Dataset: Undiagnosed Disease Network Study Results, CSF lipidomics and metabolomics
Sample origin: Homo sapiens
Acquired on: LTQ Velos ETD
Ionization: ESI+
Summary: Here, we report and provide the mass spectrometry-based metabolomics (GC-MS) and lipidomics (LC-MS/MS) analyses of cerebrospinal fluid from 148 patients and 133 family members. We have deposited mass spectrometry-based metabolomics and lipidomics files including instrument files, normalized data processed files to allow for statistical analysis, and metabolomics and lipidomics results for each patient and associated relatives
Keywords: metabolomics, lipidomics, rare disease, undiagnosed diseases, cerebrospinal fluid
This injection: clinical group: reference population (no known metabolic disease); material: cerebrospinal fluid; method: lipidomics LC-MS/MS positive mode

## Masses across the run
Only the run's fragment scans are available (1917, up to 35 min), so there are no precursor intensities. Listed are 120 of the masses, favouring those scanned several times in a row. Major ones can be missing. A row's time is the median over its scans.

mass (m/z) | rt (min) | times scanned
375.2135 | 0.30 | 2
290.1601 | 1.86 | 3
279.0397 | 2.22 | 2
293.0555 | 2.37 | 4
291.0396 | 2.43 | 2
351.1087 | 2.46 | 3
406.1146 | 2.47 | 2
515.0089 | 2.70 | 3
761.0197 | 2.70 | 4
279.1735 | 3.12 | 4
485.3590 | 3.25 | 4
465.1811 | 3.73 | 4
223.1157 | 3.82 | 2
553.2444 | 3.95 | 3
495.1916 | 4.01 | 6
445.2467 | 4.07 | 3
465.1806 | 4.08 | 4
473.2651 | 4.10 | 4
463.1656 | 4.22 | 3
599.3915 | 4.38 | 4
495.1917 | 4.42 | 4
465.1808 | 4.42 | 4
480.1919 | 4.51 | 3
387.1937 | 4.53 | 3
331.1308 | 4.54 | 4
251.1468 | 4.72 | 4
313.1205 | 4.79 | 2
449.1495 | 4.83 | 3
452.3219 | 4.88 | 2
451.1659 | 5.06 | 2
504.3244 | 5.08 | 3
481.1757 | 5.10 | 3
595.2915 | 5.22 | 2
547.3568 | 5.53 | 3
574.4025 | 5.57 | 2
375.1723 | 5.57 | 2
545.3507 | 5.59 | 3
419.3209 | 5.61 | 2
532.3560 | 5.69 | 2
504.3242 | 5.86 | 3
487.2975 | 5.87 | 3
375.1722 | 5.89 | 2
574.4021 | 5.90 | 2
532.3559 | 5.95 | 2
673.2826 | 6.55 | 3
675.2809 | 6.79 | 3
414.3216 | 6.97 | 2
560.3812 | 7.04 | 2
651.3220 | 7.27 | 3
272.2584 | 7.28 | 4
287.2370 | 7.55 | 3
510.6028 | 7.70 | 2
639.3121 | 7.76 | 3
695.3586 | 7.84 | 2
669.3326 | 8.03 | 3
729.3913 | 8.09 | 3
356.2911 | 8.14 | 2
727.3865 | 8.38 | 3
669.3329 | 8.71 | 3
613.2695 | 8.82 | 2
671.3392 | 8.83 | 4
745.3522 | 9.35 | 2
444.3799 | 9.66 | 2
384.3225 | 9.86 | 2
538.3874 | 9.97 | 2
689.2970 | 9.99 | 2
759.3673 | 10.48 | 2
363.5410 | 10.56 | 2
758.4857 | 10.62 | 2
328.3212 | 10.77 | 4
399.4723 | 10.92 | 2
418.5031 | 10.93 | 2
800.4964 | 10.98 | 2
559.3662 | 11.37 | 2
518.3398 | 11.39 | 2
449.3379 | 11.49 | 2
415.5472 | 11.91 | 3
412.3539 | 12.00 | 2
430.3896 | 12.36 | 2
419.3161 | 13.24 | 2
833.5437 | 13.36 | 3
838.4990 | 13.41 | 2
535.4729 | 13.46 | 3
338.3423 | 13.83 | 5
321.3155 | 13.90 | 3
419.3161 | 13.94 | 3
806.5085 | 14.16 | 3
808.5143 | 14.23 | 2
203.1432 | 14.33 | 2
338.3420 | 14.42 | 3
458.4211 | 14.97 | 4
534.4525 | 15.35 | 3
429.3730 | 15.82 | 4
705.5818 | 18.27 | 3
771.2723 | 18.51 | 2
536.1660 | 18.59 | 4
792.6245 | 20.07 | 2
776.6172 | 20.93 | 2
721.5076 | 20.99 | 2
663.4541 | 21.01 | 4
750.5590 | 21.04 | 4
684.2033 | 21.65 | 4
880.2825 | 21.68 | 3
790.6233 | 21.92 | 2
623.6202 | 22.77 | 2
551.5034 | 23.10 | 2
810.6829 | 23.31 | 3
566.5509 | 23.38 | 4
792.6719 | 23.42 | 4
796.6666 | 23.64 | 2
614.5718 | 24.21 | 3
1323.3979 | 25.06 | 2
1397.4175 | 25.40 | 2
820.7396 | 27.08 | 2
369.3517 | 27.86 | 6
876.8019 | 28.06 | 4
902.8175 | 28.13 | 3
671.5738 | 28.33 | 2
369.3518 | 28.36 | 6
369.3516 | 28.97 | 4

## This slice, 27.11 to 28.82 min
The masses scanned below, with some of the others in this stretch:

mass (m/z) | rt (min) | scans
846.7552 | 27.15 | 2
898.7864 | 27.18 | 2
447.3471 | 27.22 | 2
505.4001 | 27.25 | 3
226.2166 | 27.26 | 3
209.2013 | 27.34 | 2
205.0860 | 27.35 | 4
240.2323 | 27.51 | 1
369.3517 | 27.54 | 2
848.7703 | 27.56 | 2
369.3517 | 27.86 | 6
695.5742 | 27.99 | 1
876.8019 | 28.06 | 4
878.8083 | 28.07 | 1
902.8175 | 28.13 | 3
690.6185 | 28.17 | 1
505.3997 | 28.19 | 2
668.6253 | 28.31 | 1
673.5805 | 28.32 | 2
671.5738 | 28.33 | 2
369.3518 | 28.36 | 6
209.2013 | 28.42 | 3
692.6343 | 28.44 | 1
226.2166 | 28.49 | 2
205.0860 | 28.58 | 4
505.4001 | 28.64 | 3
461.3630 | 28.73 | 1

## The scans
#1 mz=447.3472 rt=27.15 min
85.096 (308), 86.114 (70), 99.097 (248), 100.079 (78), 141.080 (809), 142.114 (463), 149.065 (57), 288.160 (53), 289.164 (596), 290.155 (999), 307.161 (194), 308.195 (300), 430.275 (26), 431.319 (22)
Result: Ion formula probably C28H47O4+. A better scan would help confirm this. Much of the strong signal is not assigned to this ion.

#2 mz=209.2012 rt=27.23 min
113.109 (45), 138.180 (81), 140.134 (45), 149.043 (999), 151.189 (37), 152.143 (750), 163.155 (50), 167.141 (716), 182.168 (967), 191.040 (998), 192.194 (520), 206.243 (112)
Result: Ion formula C13H25N2+; adduct and structure open. A better scan would help confirm this.

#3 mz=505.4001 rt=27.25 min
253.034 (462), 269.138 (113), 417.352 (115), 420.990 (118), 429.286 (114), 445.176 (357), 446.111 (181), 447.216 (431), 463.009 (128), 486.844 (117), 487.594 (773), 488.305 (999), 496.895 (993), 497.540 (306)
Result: Ion formula probably C30H53N2O4+. A better scan would help confirm this. Much of the strong signal is not assigned to this ion.

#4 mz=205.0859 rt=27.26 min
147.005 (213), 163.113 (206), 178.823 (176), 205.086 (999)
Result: Ion formula probably C12H13O3+.

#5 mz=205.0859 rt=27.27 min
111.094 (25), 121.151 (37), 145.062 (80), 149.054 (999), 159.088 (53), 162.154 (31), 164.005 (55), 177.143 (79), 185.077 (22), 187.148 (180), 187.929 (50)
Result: Ion formula probably C12H13O3+. A better scan would help confirm this. Much of the strong signal is not assigned to this ion.

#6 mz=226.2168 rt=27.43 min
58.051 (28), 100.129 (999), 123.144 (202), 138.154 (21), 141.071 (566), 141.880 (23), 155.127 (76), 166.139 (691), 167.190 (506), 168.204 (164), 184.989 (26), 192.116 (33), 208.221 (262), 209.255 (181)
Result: Ion formula probably C14H28NO+. A better scan would help confirm this.

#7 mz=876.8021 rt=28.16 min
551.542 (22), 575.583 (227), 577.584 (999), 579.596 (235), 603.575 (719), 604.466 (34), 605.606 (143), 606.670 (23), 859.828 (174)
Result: Ion formula C55H106NO6+; adduct and structure open. A better scan would help confirm this.

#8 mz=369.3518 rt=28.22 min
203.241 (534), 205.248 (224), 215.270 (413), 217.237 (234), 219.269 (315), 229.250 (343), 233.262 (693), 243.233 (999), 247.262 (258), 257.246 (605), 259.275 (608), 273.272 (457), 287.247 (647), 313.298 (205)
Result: Ion formula C27H45+; adduct and structure open. A better scan would help confirm this. Much of the strong signal is not assigned to this ion.

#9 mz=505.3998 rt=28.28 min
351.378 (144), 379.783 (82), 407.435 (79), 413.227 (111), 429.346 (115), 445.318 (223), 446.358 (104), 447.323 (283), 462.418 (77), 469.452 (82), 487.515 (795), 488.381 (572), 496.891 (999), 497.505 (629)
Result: Ion formula probably C30H53N2O4+. A better scan would help confirm this.

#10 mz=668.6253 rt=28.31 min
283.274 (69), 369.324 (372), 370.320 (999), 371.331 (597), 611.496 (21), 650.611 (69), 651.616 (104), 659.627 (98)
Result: Ion formula probably C45H80NO2+. The selected precursor is its M+2 isotope peak.

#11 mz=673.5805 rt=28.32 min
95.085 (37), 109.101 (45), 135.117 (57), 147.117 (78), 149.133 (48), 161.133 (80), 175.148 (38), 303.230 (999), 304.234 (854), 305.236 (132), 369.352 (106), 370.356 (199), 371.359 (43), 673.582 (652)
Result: Low-mass fragments fit 161.133 C12H17+, 147.117 C11H15+, 135.117 C10H15+.

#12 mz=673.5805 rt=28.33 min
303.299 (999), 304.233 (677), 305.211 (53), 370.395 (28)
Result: Ion formula C45H76NaO2+; adduct and structure open. The selected precursor is its M+2 isotope peak.

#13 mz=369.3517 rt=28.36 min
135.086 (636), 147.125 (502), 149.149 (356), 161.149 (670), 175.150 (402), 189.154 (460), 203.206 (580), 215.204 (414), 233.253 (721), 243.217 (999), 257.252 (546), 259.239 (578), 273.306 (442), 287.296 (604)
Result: Ion formula C27H45+; adduct and structure open. A better scan would help confirm this. Much of the strong signal is not assigned to this ion.

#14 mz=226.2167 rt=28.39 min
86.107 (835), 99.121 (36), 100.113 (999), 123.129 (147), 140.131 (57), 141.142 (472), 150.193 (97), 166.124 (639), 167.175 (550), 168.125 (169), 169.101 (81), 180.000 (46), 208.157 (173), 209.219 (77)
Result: Ion formula probably C14H28NO+. A better scan would help confirm this.

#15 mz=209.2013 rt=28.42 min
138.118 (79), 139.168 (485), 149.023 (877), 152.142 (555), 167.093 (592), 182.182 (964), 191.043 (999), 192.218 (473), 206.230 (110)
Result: Ion formula C13H25N2+; adduct and structure open. A better scan would help confirm this.

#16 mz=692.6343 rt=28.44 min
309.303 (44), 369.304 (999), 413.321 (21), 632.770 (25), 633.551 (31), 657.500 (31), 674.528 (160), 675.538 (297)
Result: Ion formula probably C47H82NO2+.
Peaks:
  369.304 C25H39NO+•

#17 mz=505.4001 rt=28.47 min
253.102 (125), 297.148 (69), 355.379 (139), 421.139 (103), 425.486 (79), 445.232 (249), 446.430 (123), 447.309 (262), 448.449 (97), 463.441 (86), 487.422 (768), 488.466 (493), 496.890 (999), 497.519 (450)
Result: Ion formula probably C30H53N2O4+. A better scan would help confirm this.

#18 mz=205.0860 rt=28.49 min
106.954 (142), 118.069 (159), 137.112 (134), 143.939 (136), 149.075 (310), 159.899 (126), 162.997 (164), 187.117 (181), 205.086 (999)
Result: Ion formula probably C12H13O3+. A better scan would help confirm this.

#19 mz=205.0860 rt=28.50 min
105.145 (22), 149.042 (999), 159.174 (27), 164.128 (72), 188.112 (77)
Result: Ion formula probably C12H13O3+. Much of the strong signal is not assigned to this ion.

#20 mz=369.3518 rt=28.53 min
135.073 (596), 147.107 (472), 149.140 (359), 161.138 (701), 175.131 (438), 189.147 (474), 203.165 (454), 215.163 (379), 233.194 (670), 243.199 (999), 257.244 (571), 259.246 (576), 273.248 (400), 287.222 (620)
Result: Ion formula C27H45+; adduct and structure open. A better scan would help confirm this. Much of the strong signal is not assigned to this ion.

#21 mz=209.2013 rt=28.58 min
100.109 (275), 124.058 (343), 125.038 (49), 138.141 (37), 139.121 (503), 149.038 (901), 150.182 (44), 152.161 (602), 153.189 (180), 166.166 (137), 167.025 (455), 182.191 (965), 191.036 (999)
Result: Ion formula C13H25N2+; adduct and structure open. A better scan would help confirm this.

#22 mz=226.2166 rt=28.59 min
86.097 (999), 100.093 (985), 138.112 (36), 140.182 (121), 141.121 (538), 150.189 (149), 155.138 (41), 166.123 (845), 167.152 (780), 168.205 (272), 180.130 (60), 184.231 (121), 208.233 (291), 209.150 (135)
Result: Low-mass fragments fit 86.097 C5H12N+.

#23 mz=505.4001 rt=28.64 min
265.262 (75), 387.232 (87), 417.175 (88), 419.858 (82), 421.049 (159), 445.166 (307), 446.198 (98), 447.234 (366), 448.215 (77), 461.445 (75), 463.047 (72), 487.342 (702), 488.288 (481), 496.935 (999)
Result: Ion formula probably C30H53N2O4+. A better scan would help confirm this.

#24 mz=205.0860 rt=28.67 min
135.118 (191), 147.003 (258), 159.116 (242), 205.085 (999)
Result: Ion formula probably C12H13O3+. A better scan would help confirm this.

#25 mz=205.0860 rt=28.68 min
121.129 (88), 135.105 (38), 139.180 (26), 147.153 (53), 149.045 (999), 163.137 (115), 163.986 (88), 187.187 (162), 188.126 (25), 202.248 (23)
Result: Ion formula probably C12H13O3+. A better scan would help confirm this. Much of the strong signal is not assigned to this ion.

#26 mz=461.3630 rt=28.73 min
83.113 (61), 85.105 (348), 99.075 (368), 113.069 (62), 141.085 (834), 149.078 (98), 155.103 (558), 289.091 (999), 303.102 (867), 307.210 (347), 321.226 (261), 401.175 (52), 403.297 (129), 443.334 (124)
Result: Ion formula probably C29H49O4+. A better scan would help confirm this. Much of the strong signal is not assigned to this ion.

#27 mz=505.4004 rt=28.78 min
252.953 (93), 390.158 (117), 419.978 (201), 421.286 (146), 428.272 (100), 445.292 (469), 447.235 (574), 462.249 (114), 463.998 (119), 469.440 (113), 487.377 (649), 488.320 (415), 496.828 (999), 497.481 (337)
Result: Ion formula probably C30H53N2O4+. A better scan would help confirm this. Much of the strong signal is not assigned to this ion.

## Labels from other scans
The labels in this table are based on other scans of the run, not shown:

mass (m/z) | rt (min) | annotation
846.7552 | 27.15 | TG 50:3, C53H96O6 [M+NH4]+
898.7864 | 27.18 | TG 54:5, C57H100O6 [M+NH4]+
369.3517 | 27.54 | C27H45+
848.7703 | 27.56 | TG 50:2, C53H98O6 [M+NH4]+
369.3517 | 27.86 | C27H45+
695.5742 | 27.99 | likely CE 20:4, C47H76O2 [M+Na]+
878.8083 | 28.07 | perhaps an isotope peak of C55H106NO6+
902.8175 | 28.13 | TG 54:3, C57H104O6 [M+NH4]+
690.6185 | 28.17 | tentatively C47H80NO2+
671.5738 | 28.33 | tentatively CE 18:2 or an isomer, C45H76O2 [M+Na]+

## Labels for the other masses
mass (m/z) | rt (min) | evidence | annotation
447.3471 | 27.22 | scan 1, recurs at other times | tentatively C28H47O4+ (the spectrum may be mixed) (perhaps background, or a peak's tail)
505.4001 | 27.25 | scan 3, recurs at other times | tentatively C30H53N2O4+ (the spectrum may be mixed) (perhaps background, or a peak's tail)
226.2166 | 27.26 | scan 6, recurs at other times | tentatively C14H28NO+ (perhaps background, or a peak's tail)
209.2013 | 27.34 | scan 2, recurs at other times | probably C13H25N2+ (perhaps background, or a peak's tail)
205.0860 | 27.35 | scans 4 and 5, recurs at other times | tentatively C12H13O3+ (perhaps background, or a peak's tail)
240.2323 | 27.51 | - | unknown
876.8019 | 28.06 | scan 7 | probably C55H106NO6+
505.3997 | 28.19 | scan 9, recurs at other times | tentatively C30H53N2O4+ (perhaps background, or a peak's tail)
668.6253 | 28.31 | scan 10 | perhaps an isotope peak of C45H80NO2+
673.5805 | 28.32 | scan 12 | perhaps an isotope peak of C45H76NaO2+
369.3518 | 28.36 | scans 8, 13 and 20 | probably C27H45+ (the spectrum may be mixed)
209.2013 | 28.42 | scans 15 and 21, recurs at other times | probably C13H25N2+ (perhaps background, or a peak's tail)
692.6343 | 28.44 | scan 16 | tentatively C47H82NO2+
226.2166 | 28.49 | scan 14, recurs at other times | tentatively C14H28NO+ (perhaps background, or a peak's tail)
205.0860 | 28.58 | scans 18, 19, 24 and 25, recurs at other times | tentatively C12H13O3+ (perhaps background, or a peak's tail)
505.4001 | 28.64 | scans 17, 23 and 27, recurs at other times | tentatively C30H53N2O4+ (perhaps background, or a peak's tail)
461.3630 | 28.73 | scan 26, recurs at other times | tentatively C29H49O4+ (the spectrum may be mixed) (perhaps background, or a peak's tail)